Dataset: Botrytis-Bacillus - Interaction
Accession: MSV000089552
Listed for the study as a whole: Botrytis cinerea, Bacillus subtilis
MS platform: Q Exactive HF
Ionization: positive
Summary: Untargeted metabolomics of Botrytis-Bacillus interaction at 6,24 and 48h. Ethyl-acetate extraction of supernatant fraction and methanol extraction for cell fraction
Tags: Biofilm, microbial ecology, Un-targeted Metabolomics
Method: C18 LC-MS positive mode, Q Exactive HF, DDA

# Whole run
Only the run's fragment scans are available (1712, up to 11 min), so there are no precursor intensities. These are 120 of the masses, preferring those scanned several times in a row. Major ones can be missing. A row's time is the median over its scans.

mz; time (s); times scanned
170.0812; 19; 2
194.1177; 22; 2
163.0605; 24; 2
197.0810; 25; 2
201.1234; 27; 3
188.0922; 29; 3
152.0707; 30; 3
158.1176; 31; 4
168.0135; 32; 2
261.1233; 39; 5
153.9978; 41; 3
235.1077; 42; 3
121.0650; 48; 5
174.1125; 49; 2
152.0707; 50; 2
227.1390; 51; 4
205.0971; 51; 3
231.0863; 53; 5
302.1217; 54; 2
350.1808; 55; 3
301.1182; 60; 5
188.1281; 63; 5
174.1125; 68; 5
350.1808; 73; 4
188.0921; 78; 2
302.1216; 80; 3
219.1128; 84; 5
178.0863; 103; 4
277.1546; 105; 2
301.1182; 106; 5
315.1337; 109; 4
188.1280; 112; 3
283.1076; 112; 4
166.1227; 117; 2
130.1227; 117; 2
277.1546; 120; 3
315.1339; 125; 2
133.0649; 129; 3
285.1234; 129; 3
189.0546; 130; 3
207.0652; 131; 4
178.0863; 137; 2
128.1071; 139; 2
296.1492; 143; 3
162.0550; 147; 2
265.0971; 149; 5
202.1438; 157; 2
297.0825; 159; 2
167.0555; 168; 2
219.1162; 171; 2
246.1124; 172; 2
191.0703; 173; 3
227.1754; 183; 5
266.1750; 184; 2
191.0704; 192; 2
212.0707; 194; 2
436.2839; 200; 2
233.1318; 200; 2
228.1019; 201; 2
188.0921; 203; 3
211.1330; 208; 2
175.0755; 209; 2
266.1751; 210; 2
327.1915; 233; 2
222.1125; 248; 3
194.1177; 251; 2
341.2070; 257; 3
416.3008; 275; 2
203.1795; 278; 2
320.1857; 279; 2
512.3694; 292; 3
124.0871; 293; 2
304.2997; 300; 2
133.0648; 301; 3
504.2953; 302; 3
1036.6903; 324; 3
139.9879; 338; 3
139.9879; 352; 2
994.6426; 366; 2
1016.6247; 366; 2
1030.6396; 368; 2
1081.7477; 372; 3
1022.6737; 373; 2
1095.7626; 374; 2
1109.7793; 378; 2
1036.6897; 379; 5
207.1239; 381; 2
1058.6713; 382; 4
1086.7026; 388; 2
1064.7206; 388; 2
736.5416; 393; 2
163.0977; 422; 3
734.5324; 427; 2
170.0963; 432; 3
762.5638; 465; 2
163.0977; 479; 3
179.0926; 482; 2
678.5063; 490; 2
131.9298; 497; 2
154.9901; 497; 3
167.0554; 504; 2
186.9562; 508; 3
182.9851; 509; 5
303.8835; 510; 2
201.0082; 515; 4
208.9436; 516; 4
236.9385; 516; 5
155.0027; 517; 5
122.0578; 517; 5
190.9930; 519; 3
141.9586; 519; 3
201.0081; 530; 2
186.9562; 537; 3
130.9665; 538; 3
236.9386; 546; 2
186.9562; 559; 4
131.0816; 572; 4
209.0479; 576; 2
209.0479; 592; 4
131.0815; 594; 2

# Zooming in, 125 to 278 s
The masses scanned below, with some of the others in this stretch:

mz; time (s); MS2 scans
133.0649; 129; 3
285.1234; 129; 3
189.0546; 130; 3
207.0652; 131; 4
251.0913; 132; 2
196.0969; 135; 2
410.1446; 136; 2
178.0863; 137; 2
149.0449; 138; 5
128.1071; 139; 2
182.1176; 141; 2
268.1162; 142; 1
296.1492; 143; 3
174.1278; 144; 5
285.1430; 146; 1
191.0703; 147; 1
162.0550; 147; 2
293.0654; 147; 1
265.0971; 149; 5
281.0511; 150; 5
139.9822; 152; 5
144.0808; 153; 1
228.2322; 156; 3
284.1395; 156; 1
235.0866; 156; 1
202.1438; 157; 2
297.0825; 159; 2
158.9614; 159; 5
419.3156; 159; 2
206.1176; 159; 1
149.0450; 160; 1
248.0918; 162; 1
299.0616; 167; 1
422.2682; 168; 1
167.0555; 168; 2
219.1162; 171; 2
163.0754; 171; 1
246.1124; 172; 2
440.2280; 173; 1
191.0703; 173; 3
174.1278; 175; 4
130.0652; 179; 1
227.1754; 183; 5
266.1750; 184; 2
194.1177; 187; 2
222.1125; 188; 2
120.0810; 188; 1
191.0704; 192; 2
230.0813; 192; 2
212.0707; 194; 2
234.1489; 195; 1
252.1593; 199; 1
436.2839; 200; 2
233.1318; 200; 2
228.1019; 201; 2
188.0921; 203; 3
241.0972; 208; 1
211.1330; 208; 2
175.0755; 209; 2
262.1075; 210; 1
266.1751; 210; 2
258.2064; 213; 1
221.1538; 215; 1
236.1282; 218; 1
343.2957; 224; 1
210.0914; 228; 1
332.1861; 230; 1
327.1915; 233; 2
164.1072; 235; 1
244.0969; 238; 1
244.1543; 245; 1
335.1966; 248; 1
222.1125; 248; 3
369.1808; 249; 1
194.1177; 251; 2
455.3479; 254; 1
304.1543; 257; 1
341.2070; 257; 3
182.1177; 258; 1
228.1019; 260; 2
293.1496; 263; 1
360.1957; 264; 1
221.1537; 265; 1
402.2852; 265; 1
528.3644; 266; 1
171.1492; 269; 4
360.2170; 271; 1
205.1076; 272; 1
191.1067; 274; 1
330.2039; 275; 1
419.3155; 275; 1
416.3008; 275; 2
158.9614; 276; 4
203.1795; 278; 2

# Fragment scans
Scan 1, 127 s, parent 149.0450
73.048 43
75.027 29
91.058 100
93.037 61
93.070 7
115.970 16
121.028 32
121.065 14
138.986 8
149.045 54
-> Unassigned.

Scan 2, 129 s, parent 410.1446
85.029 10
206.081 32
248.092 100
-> Ion C19H24NO9+, likely [M+H]+ of C19H23NO9; structure open.
Assigned peaks:
- 85.029: C4H5O2+
- 206.081: C11H12NO3+
- 248.092: C13H14NO4+

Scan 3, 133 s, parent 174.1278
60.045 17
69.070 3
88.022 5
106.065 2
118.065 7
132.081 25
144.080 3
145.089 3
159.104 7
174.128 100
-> Likely 2,2,4-Trimethyl-1,2-dihydroquinoline, CC1=CC(C)(C)Nc2ccccc21 (C12H15N, [M+H]+).
Chance of each structure for C12H15N [M+H]+:
- 0.83 2,2,4-Trimethyl-1,2-dihydroquinoline, CC1=CC(C)(C)Nc2ccccc21
- 0.17 other
Assigned peaks:
- 69.070: C5H9+
- 106.065: C7H8N+ (C5H8 lost)
- 118.065: C8H8N+ (C4H8 lost)
- 132.081: C9H10N+ (C3H6 lost)
- 144.080: C10H10N+ (C2H6 lost)
- 145.089: C10H11N+•
- 159.104: C11H13N+•
- 174.128: C12H16N+ (precursor)

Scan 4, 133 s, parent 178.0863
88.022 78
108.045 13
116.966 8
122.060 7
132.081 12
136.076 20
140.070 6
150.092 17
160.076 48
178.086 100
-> Ion formula C10H12NO2+; adduct and structure open.
Assigned peaks:
- 108.045: C6H6NO+ (C4H6O lost)
- 122.060: C7H8NO+ (C3H4O lost)
- 132.081: C9H10N+ (CH2O2 lost)
- 136.076: C8H10NO+ (C2H2O lost)
- 140.070: C7H10NO2+ (C3H2 lost)
- 150.092: C9H12NO+ (CO lost)
- 160.076: C10H10NO+ (H2O lost)
- 178.086: C10H12NO2+ (precursor)

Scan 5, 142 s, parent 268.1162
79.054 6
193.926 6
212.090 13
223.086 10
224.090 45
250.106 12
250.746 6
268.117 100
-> Tentative composition C16H15N2O2+. What was isolated is the M+1 isotope of that ion.

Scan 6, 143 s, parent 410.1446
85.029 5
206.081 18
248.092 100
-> Ion C19H24NO9+, likely [M+H]+ of C19H23NO9; structure open.
Assigned peaks:
- 85.029: C4H5O2+
- 206.081: C11H12NO3+
- 248.092: C13H14NO4+

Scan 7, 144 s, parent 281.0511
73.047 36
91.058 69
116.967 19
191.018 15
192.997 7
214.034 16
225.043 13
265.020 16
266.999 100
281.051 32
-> Likely siloxane background ion.

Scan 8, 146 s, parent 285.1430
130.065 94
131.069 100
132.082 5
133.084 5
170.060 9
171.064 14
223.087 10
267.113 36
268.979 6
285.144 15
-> Ion C16H18N3O2+, likely [M+H]+ of C16H17N3O2; structure open. What was isolated is the M+1 isotope of that ion.

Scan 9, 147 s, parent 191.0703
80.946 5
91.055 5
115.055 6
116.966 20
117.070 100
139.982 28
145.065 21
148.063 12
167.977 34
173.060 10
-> Ion formula C11H11O3+; adduct and structure open. This scan alone may not settle the call.
Assigned peaks:
- 91.055: C7H7+
- 115.055: C9H7+ (C2H4O3 lost)
- 117.070: C9H9+ (C2H2O3 lost)
- 145.065: C10H9O+ (CH2O2 lost)
- 173.060: C11H9O2+ (H2O lost)

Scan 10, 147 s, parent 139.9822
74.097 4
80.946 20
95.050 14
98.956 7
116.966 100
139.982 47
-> Likely inorganic or metal-containing ion.

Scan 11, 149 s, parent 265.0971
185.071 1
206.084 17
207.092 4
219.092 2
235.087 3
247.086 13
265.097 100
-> Likely Perlolyrine, OCc1ccc(-c2nccc3c2[nH]c2ccccc23)o1 (C16H12N2O2, [M+H]+).
Chance of each structure for C16H12N2O2 [M+H]+:
- 0.73 Perlolyrine, OCc1ccc(-c2nccc3c2[nH]c2ccccc23)o1
- 0.27 other
Assigned peaks:
- 185.071: C11H9N2O+ (C5H4O lost)
- 206.084: C14H10N2+•
- 207.092: C14H11N2+ (C2H2O2 lost)
- 219.092: C15H11N2+ (CH2O2 lost)
- 235.087: C15H11N2O+ (CH2O lost)
- 247.086: C16H11N2O+ (H2O lost)
- 265.097: C16H13N2O2+ (precursor)

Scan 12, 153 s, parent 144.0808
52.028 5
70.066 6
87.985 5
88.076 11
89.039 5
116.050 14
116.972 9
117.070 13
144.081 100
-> Ion formula C10H10N+; adduct and structure open.

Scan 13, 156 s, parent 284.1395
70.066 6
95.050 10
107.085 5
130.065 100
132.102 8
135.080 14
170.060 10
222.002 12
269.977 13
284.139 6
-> Tentatively cyclo(L-Trp-L-Pro), O=C1NC(Cc2c[nH]c3ccccc23)C(=O)N2CCCC12 or a related isomer (C16H17N3O2, [M+H]+).
Chance of each structure for C16H17N3O2 [M+H]+:
- 0.33 cyclo(L-Trp-L-Pro), O=C1NC(Cc2c[nH]c3ccccc23)C(=O)N2CCCC12
- 0.67 other
Assigned peaks:
- 70.066: C4H8N+
- 95.050: C6H7O+
- 107.085: C8H11+
- 130.065: C9H8N+
- 135.080: C9H11O+
- 170.060: C11H8NO+
- 284.139: C16H18N3O2+ (precursor)

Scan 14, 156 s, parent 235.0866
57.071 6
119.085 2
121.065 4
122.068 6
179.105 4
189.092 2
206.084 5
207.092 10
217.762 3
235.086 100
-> Tentative composition C15H11N2O+.

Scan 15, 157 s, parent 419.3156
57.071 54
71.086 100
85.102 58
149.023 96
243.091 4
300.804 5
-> Ion C26H43O4+, likely [M+H]+ of C26H42O4; structure open. Class: Benzene and substituted derivatives.
Assigned peaks:
- 57.071: C4H9+
- 71.086: C5H11+
- 85.102: C6H13+
- 149.023: C8H5O3+

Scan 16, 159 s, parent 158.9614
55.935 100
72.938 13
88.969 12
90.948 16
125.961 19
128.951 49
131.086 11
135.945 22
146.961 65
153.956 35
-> Likely salt cluster ion.

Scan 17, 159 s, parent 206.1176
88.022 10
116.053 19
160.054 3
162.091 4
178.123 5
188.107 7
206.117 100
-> Ion formula C12H16NO2+; adduct and structure open. This scan alone may not settle the call.

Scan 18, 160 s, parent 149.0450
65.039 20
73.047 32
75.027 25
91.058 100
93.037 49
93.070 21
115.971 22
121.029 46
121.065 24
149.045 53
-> No confident match or formula.

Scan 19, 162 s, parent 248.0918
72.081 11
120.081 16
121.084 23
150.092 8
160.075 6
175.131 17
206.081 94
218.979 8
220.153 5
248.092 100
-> Tentative composition C13H14NO4+.
Assigned peaks:
- 120.081: C8H10N+
- 150.092: C9H12NO+ (C4H2O3 lost)
- 160.075: C10H10NO+ (C3H4O3 lost)
- 206.081: C11H12NO3+ (C2H2O lost)
- 248.092: C13H14NO4+ (precursor)

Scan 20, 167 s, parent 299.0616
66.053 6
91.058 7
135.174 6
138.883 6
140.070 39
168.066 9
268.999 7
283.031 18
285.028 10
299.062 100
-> Tentative composition C12H16N2O3PS+.

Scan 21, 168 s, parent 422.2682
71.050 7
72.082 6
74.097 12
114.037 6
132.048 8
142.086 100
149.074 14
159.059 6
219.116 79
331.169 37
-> By mass alone: 142.086 C7H12NO2+, 74.097 C4H12N+, 71.050 C4H7O+. Tentative formulas, best first: C19H40N3O5S+ 0.33.

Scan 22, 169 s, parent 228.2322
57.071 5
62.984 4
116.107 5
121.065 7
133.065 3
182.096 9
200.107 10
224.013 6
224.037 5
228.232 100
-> Ion formula C14H30NO+; adduct and structure open. This scan alone may not settle the call.

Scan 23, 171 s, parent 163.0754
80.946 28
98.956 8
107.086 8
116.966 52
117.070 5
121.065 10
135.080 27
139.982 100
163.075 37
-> Ion formula C10H11O2+; adduct and structure open. This scan alone may not settle the call. Much of the strong signal is not assigned to this ion.

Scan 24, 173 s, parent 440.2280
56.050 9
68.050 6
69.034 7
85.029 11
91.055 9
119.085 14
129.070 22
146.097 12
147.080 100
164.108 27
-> Tentative composition C22H34NO8+.
Assigned peaks:
- 56.050: C3H6N+
- 68.050: C4H6N+
- 69.034: C4H5O+
- 85.029: C4H5O2+
- 91.055: C7H7+
- 119.085: C9H11+
- 129.070: C10H9+
- 146.097: C10H12N+
- 147.080: C10H11O+
- 164.108: C10H14NO+

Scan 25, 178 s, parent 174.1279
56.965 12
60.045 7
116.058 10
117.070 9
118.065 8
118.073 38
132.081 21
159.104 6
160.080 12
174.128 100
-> Ion formula C12H16N+; adduct and structure open.

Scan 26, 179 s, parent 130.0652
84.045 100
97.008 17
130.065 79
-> Tentative composition C9H8N+. Much of the strong signal is not assigned to this ion.

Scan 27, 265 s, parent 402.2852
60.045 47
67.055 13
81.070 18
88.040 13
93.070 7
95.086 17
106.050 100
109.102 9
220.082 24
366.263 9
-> Ion C21H40NO6+, likely [M+H]+ of C21H39NO6; structure open.
Assigned peaks:
- 60.045: C2H6NO+
- 67.055: C5H7+
- 81.070: C6H9+
- 88.040: C3H6NO2+
- 93.070: C7H9+
- 95.086: C7H11+
- 106.050: C3H8NO3+
- 109.102: C8H13+
- 220.082: C8H14NO6+
- 366.263: C21H36NO4+ (2 H2O lost)

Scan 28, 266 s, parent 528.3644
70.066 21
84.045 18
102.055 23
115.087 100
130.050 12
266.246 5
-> Tentative composition C27H50N3O7+.
Assigned peaks:
- 70.066: C4H8N+
- 84.045: C4H6NO+
- 102.055: C4H8NO2+
- 115.087: C5H11N2O+
- 130.050: C5H8NO3+

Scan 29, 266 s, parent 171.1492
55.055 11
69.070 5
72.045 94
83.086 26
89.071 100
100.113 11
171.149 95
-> Ion C9H19N2O+, likely [M+H]+ of C9H18N2O; structure open.
Chance of each structure for C9H18N2O [M+H]+:
- 0.28 3-Cyclohexyl-1,1-dimethylurea, CN(C)C(=O)NC1CCCCC1
- 0.72 other
Assigned peaks:
- 55.055: C4H7+
- 69.070: C5H9+
- 72.045: C3H6NO+ (C6H13N lost)
- 83.086: C6H11+ (C3H8N2O lost)
- 89.071: C3H9N2O+ (C6H10 lost)
- 100.113: C6H14N+ (C3H5NO lost)
- 171.149: C9H19N2O+ (precursor)

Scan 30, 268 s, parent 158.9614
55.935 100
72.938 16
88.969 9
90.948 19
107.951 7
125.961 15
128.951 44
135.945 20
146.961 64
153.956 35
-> Likely salt cluster ion.

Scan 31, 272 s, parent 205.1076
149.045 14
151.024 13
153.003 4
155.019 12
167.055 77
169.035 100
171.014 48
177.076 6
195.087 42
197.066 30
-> Losses from the precursor: C4H8 to 149.045. By mass alone: 149.045 C5H9O5+.

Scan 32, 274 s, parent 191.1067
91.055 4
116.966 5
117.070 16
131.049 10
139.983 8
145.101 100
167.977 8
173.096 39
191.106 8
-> Likely Butylphthalide, CCCCC1OC(=O)c2ccccc21 (C12H14O2, [M+H]+). Class: Benzofurans.
Chance of each structure for C12H14O2 [M+H]+:
- 0.74 Butylphthalide, CCCCC1OC(=O)c2ccccc21
- 0.26 other
Assigned peaks:
- 91.055: C7H7+ benzyl/tropylium
- 117.070: C9H9+ (C3H6O2 lost)
- 131.049: C9H7O+ (C3H8O lost)
- 145.101: C11H13+ (CH2O2 lost)
- 173.096: C12H13O+ (H2O lost)
- 191.106: C12H15O2+ (precursor)

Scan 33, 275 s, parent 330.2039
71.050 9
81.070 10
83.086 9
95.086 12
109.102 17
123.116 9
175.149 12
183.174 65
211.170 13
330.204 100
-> Ion C18H29NNaO3+, likely [M+Na]+ of C18H29NO3; structure open. This ion alone may not settle the call.
Assigned peaks:
- 71.050: C4H7O+
- 81.070: C6H9+
- 83.086: C6H11+
- 95.086: C7H11+
- 109.102: C8H13+
- 123.116: C9H15+
- 175.149: C13H19+
- 183.174: C12H23O+
- 211.170: C13H23O2+
- 330.204: C18H29NNaO3+ (precursor)

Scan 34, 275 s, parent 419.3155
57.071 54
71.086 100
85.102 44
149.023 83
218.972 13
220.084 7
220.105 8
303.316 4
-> Ion C26H43O4+, likely [M+H]+ of C26H42O4; structure open. Class: Benzene and substituted derivatives.
Assigned peaks:
- 57.071: C4H9+
- 71.086: C5H11+
- 85.102: C6H13+
- 149.023: C8H5O3+

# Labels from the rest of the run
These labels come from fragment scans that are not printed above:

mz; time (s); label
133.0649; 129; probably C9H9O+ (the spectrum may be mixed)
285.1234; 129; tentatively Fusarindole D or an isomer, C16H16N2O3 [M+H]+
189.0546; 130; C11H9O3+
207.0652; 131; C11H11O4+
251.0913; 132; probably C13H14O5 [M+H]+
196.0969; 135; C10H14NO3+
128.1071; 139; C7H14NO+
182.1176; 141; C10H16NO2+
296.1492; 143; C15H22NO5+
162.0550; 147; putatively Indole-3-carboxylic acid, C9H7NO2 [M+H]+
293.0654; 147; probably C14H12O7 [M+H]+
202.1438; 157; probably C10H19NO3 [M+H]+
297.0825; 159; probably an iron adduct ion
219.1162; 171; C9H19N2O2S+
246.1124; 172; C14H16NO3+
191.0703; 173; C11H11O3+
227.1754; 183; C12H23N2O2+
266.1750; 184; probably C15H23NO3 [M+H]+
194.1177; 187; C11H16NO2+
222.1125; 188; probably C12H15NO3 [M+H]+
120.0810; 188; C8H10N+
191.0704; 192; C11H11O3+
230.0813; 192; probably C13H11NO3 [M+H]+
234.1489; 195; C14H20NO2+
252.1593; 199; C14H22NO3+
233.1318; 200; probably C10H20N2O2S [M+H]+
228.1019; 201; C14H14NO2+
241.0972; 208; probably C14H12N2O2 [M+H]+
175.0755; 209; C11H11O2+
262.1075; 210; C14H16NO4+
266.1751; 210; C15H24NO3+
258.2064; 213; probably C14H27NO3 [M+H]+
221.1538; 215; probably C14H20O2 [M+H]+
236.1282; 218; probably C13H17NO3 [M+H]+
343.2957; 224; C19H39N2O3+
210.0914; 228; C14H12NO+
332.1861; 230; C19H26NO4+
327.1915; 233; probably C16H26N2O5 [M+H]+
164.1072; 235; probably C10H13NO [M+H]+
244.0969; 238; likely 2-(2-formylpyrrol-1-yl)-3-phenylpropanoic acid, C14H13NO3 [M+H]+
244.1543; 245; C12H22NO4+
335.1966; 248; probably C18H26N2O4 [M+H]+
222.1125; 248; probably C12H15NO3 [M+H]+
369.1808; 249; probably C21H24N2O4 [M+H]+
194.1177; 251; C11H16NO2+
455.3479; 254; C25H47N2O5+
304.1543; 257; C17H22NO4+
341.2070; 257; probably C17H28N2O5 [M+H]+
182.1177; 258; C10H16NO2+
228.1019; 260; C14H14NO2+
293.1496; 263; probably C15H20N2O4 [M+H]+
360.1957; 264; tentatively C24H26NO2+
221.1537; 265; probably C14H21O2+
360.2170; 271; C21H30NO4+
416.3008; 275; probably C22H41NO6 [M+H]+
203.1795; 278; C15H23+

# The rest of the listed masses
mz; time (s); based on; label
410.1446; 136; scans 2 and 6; probably C19H23NO9 [M+H]+
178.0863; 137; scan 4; C10H12NO2+
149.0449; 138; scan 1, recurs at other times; not assigned (perhaps background, or a peak's tail)
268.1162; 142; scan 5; perhaps an isotope peak of C16H15N2O2+
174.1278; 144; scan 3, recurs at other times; likely 2,2,4-Trimethyl-1,2-dihydroquinoline, C12H15N [M+H]+, usually a lab contaminant (perhaps background, or a peak's tail)
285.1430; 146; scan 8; perhaps an isotope peak of C16H18N3O2+
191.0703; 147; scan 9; probably C11H11O3+
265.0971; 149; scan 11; likely Perlolyrine, C16H12N2O2 [M+H]+
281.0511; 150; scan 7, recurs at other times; probably a siloxane background ion (perhaps background, or a peak's tail)
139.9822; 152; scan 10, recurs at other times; probably an inorganic or metal-containing ion (perhaps background, or a peak's tail)
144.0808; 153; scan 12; probably C10H10N+
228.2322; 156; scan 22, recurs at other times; probably C14H30NO+ (perhaps background, or a peak's tail)
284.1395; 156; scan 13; tentatively cyclo(L-Trp-L-Pro) or an isomer, C16H17N3O2 [M+H]+
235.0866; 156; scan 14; tentatively C15H11N2O+
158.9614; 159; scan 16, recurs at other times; probably a salt cluster ion (perhaps background, or a peak's tail)
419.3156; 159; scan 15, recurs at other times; probably C26H42O4 [M+H]+ (perhaps background, or a peak's tail)
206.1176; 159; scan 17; probably C12H16NO2+
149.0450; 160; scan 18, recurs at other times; not assigned (perhaps background, or a peak's tail)
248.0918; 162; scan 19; tentatively C13H14NO4+
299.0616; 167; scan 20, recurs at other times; tentatively C12H16N2O3PS+ (perhaps background, or a peak's tail)
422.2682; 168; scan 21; not assigned
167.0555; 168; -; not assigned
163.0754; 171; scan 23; probably C10H11O2+ (the spectrum may be mixed)
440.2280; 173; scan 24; tentatively C22H34NO8+
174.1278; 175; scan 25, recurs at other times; probably C12H16N+ (perhaps background, or a peak's tail)
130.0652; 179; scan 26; tentatively C9H8N+ (the spectrum may be mixed)
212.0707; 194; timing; probably [M+H-H2O]+ of the molecule that gives 230.0813 (C13H11NO3)
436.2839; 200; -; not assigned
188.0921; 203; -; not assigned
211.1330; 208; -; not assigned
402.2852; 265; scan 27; probably C21H39NO6 [M+H]+
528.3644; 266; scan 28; tentatively C27H50N3O7+
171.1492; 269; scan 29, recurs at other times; probably C9H18N2O [M+H]+ (perhaps background, or a peak's tail)
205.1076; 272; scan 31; not assigned
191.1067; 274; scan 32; likely Butylphthalide, C12H14O2 [M+H]+
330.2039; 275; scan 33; probably C18H29NO3 [M+Na]+
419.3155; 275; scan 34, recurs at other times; probably C26H42O4 [M+H]+ (perhaps background, or a peak's tail)
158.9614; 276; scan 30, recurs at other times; probably a salt cluster ion (perhaps background, or a peak's tail)

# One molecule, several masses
- At 192 s, 2 masses probably come from one molecule, C13H11NO3: 230.0813 [M+H]+ and 212.0707 [M+H-H2O]+.